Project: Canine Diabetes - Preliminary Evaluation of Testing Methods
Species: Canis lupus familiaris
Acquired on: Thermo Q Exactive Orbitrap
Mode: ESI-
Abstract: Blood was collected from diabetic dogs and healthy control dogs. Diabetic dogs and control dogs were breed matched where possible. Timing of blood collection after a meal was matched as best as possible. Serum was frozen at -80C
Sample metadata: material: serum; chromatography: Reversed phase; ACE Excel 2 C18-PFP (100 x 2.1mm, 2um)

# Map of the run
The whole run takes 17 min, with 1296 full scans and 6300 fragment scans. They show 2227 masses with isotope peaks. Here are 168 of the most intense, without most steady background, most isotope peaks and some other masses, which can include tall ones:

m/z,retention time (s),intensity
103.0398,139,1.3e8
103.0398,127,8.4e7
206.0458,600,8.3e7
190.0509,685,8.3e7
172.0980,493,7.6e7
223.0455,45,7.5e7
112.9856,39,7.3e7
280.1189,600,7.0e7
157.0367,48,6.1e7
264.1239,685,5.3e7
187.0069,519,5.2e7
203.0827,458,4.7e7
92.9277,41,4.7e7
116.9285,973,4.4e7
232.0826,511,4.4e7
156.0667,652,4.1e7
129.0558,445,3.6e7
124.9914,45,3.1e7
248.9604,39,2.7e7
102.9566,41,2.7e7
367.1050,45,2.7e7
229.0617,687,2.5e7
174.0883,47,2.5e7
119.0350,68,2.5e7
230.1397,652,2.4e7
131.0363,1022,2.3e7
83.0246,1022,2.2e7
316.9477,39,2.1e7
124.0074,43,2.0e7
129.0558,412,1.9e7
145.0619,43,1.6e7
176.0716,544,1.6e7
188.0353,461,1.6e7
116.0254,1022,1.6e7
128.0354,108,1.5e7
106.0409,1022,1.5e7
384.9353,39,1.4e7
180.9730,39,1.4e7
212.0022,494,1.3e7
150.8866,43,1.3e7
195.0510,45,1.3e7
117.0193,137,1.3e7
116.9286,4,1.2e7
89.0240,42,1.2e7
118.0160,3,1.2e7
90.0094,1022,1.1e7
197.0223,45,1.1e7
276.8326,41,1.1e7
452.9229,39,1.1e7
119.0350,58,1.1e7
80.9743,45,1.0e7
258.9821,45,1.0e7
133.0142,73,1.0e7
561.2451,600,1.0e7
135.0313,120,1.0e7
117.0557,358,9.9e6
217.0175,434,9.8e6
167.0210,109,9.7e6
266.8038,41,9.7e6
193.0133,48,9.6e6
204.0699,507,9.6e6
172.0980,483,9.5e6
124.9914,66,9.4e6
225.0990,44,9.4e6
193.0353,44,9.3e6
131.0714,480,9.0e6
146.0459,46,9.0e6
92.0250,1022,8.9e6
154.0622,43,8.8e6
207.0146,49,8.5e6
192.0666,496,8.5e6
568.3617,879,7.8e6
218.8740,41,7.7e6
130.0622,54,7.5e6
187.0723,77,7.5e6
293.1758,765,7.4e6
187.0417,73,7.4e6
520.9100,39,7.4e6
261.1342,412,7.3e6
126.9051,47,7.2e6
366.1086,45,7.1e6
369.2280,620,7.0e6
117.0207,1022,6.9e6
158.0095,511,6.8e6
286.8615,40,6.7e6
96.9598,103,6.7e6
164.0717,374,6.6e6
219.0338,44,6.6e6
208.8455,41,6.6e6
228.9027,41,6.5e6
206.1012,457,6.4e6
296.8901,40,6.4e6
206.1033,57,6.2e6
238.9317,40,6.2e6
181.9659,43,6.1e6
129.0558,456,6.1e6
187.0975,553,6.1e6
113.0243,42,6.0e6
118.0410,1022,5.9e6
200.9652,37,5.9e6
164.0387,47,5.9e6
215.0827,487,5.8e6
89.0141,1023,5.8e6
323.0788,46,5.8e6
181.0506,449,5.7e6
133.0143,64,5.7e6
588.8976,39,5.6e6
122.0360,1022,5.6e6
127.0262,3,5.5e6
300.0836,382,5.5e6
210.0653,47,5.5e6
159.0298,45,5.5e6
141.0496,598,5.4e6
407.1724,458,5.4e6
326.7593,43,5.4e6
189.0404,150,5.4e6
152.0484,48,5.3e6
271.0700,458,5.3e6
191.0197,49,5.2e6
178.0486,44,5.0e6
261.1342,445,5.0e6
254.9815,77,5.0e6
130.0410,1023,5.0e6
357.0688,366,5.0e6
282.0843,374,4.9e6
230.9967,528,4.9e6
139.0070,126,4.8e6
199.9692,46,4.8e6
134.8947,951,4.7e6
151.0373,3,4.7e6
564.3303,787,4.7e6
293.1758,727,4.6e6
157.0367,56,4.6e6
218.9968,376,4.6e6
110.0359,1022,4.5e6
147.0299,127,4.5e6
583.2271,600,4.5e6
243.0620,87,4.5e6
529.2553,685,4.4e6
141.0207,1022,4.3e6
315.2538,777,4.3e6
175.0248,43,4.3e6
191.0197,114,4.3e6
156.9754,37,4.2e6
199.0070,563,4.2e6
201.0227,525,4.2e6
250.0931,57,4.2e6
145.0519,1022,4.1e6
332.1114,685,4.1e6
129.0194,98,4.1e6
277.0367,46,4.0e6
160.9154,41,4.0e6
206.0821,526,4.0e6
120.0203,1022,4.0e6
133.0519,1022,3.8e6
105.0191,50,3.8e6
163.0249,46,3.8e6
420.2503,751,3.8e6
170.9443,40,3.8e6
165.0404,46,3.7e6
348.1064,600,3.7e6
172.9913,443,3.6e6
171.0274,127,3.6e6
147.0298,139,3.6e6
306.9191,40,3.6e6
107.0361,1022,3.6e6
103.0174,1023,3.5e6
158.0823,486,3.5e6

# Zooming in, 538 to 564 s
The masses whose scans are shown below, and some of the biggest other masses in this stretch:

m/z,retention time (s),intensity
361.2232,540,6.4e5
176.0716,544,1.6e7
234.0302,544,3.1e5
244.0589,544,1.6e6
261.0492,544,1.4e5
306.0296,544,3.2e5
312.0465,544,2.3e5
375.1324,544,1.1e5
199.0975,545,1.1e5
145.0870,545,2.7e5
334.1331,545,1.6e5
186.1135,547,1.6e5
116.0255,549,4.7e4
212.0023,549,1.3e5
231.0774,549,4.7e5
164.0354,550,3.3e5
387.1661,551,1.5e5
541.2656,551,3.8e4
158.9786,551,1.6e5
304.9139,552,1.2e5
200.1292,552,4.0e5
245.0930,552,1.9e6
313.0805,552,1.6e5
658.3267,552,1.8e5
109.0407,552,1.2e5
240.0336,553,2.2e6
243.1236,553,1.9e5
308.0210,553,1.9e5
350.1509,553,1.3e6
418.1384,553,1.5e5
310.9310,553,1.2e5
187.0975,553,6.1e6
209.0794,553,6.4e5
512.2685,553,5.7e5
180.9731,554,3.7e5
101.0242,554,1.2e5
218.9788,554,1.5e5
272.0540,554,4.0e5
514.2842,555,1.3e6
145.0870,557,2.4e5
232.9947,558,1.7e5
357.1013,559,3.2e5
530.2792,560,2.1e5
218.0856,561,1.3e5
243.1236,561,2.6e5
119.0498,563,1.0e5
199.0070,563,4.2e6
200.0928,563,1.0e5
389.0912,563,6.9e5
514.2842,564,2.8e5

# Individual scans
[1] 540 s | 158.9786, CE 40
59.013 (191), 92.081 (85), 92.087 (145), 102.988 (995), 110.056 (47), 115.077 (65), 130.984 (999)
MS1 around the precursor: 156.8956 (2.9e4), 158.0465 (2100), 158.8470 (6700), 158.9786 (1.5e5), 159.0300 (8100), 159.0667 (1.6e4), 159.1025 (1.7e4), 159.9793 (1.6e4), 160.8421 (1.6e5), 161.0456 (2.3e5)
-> Likely magnesium adduct ion: MgC3H3O6-. This scan alone may not settle the call.

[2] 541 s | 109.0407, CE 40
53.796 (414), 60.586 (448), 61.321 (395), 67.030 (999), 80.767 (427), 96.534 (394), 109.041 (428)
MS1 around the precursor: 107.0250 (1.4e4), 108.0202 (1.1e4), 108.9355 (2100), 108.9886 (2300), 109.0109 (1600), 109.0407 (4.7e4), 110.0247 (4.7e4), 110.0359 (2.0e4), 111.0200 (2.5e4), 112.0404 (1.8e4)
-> Composition C5H5N2O-; not identified further. This scan alone may not settle the call. Much of the strong signal is not assigned to this ion.

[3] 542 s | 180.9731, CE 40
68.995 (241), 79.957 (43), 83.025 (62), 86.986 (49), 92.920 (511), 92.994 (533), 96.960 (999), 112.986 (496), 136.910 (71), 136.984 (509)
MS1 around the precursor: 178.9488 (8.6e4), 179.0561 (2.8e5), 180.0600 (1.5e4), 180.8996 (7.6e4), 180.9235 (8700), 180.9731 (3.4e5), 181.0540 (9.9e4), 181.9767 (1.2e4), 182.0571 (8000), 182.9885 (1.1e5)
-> Composition C3HF3NaO4-; not identified further. Likely class: Carboxylic acids and derivatives. This ion alone may not settle the call.
Fragment ions: 68.995: CF3- loss of C2HNaO4 | 86.986: CHFNaO2- loss of C2F2O2 | 112.986: C2F3O2- loss of CHNaO2 | 136.984: C2HF3NaO2- loss of CO2

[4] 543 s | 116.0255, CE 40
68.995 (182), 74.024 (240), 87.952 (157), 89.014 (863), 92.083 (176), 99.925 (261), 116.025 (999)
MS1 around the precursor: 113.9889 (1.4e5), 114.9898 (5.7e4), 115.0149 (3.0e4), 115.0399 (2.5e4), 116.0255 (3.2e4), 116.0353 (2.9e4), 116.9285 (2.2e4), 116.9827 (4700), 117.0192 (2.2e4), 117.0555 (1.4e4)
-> Ion C6H2N3-, likely [M-H]- of C6H3N3; structure open.

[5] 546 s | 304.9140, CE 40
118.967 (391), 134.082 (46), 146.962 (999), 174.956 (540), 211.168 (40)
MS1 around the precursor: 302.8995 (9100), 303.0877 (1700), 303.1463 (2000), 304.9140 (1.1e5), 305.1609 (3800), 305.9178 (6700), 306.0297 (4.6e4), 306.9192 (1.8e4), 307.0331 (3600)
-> Reads as inorganic or metal-containing ion.

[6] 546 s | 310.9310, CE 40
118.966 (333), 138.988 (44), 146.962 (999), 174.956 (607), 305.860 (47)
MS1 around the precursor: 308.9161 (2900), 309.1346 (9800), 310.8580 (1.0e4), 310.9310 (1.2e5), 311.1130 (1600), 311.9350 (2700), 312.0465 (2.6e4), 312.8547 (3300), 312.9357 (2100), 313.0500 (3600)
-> Reads as inorganic or metal-containing ion. This scan alone may not settle the call.

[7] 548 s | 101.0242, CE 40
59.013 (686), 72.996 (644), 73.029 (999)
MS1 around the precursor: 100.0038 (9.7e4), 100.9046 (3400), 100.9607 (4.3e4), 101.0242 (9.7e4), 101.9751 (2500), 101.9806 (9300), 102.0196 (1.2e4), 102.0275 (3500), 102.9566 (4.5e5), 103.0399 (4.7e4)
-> Tentative composition C4H5O3-.
Fragment ions: 59.013: C2H3O2- loss of C2H2O | 73.029: C3H5O2- loss of CO

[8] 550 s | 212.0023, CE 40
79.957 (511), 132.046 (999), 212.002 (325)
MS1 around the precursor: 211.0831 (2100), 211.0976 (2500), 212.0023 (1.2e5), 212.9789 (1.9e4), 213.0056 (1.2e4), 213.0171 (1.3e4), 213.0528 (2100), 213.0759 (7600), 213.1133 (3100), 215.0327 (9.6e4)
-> [M-H]- of C8H7NO4S; a weak lead is Indoxyl sulfate, O=S(=O)(O)Oc1c[nH]c2ccccc12 or something close to it. Likely class: Organic sulfuric acids and derivatives.
Structure candidates for C8H7NO4S [M-H]-, most likely first: Indoxyl sulfate, O=S(=O)(O)Oc1c[nH]c2ccccc12: 10% | 1H-indol-7-yl hydrogen sulfate, O=S(=O)(O)Oc1cccc2cc[nH]c12: 10% | O=S(=O)(O)Oc1ccc2[nH]ccc2c1 (in silico): 4% | none of these: 76%
Fragment ions: 132.046: C8H6NO- loss of SO3 | 212.002: C8H6NO4S- (precursor)

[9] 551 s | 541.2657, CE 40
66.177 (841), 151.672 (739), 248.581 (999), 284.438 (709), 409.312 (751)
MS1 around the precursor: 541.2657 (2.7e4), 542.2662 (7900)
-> Composition C27H41O11-; not identified further. This scan alone may not settle the call. Much of the strong signal is not assigned to this ion.

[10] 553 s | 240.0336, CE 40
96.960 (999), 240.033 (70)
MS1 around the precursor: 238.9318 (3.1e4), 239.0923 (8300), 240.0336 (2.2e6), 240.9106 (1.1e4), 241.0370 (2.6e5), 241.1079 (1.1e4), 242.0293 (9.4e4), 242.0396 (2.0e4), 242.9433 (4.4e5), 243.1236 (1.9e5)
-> Ion C10H10NO4S-, likely [M-H]- of C10H11NO4S; structure open. Likely class: Indoles and derivatives.
Structure candidates for C10H11NO4S [M-H]-, most likely first: O=S(=O)(O)OCCc1c[nH]c2ccccc12 (in silico): 11% | O=S(=O)(O)OCCc1cc2ccccc2[nH]1 (in silico): 5% | none of these: 84%
Fragment ions: 96.960: HO4S- loss of C10H9N | 240.033: C10H10NO4S- (precursor)

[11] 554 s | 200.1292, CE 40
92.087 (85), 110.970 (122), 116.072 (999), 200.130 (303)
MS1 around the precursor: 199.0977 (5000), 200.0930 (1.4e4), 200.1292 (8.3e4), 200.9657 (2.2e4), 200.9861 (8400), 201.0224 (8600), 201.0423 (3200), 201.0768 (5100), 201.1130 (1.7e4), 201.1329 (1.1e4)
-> Ion C10H18NO3-, likely [M-H]- of C10H19NO3; structure open. Likely class: Carboxylic acids and derivatives.
Fragment ions: 116.072: C5H10NO2- loss of C5H8O | 200.130: C10H18NO3- (precursor)

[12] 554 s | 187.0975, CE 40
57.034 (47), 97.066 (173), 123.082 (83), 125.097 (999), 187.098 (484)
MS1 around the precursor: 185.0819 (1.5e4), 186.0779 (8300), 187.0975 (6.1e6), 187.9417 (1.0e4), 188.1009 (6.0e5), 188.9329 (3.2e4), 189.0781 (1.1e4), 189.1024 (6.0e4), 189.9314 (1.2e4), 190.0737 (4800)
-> [M-H]- of Azelaic acid (C9H16O4); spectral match. O=C(O)CCCCCCCC(=O)O Shorthand FA 9:1;O2. (Fatty Acyls).
Fragment ions: 57.034: C3H5O- loss of C6H10O3 | 97.066: C6H9O- loss of C3H6O3 | 123.082: C8H11O- loss of CH2O2 + H2O | 125.097: C8H13O- loss of CH2O3 | 187.098: C9H15O4- (precursor)

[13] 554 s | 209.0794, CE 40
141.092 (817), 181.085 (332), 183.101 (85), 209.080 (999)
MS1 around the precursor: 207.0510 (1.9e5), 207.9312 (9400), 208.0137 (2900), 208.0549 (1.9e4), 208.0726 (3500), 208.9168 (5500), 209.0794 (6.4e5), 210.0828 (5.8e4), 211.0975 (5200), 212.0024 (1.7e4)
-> Comes out with scan 12, and the two masses fit one molecule, C9H16O4, as [M-H]- there and [M+Na-2H]- here. [M+Na-2H]- of C9H16O4, probably Azelaic acid, O=C(O)CCCCCCCC(=O)O. Likely class: Fatty Acyls. This ion alone may not settle the call.
Fragment ions: 141.092: C8H13O2- from *CCCCCCCC(=O)O | 181.085: C8H14NaO3- loss of CO | 209.080: C9H14NaO4- (precursor)

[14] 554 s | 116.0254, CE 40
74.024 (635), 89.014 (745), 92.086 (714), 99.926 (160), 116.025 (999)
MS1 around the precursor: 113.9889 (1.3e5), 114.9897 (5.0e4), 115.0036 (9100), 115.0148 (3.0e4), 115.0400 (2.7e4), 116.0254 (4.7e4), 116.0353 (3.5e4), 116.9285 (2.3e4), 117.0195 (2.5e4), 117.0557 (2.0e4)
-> Tentative composition C6H2N3-. This scan alone may not settle the call.

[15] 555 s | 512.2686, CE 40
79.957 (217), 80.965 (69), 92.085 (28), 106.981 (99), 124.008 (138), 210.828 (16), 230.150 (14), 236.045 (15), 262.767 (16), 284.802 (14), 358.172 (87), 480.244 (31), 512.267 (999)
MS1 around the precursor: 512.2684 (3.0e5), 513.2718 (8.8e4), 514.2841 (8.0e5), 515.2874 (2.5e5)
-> [M-H]- of C26H43NO7S; a weak lead is 7-oxo-taurodeoxycholate, CC(CCC(=O)NCCS(=O)(=O)O)C1CCC2C3C(=O)CC4CC(O)CCC4(C)C3CC(O)C12C or something close to it. Likely class: Steroids and steroid derivatives.
Structure candidates for C26H43NO7S [M-H]-, most likely first: 7-oxo-taurodeoxycholate, CC(CCC(=O)NCCS(=O)(=O)O)C1CCC2C3C(=O)CC4CC(O)CCC4(C)C3CC(O)C12C: 22% | CC(C=CC(=O)NCCS(=O)(=O)O)C1CCC2C3C(O)C(O)C4CC(O)CCC4(C)C3CCC12C: 11% | CC(CCC(=O)NCCS(=O)(=O)O)C1CCC23C4C(CC(O)C12C)C1(C)CCC(O)CC1CC43O: 4% | none of these: 63%
Fragment ions: 80.965: HO3S- | 106.981: C2H3O3S- | 124.008: C2H6NO3S- | 512.267: C26H42NO7S- (precursor)

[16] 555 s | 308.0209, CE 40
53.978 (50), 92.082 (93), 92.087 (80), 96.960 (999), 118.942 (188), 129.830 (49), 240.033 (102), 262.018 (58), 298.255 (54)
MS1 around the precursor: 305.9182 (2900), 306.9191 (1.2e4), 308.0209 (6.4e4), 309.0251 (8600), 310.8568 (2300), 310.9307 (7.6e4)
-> Comes out with scan 10, and the two masses fit one molecule, C10H11NO4S, as [M-H]- there and [M-H+HCOONa]- here. The ion is then C11H11NNaO6S-.
Fragment ions: 96.960: HO4S- | 240.033: C10H10NO4S- loss of CHNaO2

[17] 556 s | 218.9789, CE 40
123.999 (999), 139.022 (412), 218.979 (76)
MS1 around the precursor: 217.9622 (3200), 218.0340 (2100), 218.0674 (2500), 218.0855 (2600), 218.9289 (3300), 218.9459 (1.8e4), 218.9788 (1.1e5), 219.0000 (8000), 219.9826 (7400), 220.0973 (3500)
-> Ion C7H7O4S2-, likely [M-H]- of C7H8O4S2; structure open.
Structure candidates for C7H8O4S2 [M-H]-, most likely first: CSc1ccc(OS(=O)(=O)O)cc1 (in silico): 13% | none of these: 87%
Fragment ions: 123.999: C6H4OS-• | 139.022: C7H7OS- loss of SO3 | 218.979: C7H7O4S2- (precursor)

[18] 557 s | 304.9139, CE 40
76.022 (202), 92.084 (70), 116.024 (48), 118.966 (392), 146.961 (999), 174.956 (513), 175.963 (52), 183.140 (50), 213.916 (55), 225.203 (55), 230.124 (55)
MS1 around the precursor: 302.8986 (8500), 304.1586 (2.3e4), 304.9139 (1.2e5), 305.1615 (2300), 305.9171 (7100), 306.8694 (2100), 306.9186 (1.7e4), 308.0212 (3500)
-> Reads as inorganic or metal-containing ion.

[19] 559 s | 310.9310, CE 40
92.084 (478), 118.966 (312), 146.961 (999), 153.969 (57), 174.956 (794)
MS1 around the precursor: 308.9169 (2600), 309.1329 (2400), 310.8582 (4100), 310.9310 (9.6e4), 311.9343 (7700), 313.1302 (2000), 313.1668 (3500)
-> Reads as inorganic or metal-containing ion.

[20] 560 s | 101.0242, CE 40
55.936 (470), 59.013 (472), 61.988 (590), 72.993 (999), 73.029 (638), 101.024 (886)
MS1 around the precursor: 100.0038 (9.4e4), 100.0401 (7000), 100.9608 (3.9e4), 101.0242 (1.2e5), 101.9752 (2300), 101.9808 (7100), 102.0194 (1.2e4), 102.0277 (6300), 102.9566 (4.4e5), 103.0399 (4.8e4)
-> Tentative composition C4H5O3-.
Fragment ions: 59.013: C2H3O2- loss of C2H2O | 72.993: C2HO3- loss of C2H4 | 73.029: C3H5O2- loss of CO | 101.024: C4H5O3- (precursor)

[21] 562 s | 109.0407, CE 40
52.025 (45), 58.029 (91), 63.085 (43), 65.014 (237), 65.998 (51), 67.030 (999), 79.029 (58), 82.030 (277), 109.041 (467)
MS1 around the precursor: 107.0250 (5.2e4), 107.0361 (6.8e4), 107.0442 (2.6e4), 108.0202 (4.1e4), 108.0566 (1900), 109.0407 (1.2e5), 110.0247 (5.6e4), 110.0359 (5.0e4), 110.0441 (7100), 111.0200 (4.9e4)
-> Ion C5H5N2O-, likely [M-H]- of C5H6N2O; structure open.
Structure candidates for C5H6N2O [M-H]-, most likely first: N-[(Z)-2-cyanoethenyl]acetamide, CC(=O)NC=CC#N: 43% | N-(1-cyanoethenyl)acetamide, C=C(C#N)NC(C)=O: 8% | none of these: 49%
Fragment ions: 65.014: C3HN2- loss of C2H4O | 65.998: C3NO- loss of C2H5N | 67.030: C3H3N2- loss of C2H2O | 79.029: C4H3N2- loss of CH2O | 82.030: C4H4NO- loss of HCN | 109.041: C5H5N2O- (precursor)

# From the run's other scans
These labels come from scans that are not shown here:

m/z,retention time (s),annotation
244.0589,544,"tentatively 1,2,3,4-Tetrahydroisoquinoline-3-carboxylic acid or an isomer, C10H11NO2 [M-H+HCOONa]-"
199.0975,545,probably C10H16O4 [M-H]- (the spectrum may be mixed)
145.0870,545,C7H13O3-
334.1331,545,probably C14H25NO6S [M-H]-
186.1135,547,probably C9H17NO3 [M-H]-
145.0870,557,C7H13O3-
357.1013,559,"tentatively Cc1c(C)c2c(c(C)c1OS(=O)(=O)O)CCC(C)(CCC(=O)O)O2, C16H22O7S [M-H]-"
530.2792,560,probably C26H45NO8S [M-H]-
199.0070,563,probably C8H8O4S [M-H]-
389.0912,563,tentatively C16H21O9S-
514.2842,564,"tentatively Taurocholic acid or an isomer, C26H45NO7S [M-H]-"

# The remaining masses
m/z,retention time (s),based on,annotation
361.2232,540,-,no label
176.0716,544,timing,probably [M-H]- of the molecule that gives 244.0589 (C10H11NO2)
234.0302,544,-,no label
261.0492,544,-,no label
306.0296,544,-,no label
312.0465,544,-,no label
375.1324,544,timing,probably [2M+Na-2H]- of the molecule that gives 244.0589 (C10H11NO2)
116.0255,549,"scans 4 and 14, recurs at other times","probably C6H3N3 [M-H]- (perhaps background, or a peak's tail)"
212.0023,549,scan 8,"tentatively Indoxyl sulfate or an isomer, C8H7NO4S [M-H]-"
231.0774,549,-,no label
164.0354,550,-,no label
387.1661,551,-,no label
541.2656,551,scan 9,probably C27H41O11- (the spectrum may be mixed)
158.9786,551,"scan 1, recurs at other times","probably a magnesium adduct ion (perhaps background, or a peak's tail)"
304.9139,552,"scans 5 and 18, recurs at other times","probably an inorganic or metal-containing ion (perhaps background, or a peak's tail)"
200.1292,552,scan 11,probably C10H19NO3 [M-H]-
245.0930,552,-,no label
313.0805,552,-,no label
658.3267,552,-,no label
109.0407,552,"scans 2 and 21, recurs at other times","probably C5H6N2O [M-H]- (perhaps background, or a peak's tail)"
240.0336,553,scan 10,probably C10H11NO4S [M-H]-
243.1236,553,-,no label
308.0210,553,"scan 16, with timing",probably [M-H+HCOONa]- of the molecule that gives 240.0336 (C10H11NO4S)
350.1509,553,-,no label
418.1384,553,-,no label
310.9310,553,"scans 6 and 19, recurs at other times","probably an inorganic or metal-containing ion (perhaps background, or a peak's tail)"
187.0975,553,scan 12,"putatively Azelaic acid, C9H16O4 [M-H]-"
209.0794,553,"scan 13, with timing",probably [M+Na-2H]- of the molecule that gives 187.0975 (putatively Azelaic acid)
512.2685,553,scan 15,"tentatively 7-oxo-taurodeoxycholate or an isomer, C26H43NO7S [M-H]-"
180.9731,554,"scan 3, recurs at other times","probably C3HF3NaO4- (perhaps background, or a peak's tail)"
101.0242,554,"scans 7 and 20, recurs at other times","tentatively C4H5O3- (perhaps background, or a peak's tail)"
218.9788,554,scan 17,probably C7H8O4S2 [M-H]-
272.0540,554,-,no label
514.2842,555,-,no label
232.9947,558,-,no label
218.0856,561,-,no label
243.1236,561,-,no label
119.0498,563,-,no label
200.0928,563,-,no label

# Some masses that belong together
- At 544 s, 3 masses probably come from one molecule, tentatively 1,2,3,4-Tetrahydroisoquinoline-3-carboxylic acid or an isomer (C10H11NO2): 244.0589 [M-H+HCOONa]-, 176.0716 [M-H]- and 375.1324 [2M+Na-2H]-.
- At 553 s, 2 masses probably come from one molecule, C10H11NO4S: 240.0336 [M-H]- and 308.0210 [M-H+HCOONa]-.
- At 553 s, 2 masses probably come from one molecule, putatively Azelaic acid (C9H16O4): 187.0975 [M-H]- and 209.0794 [M+Na-2H]-.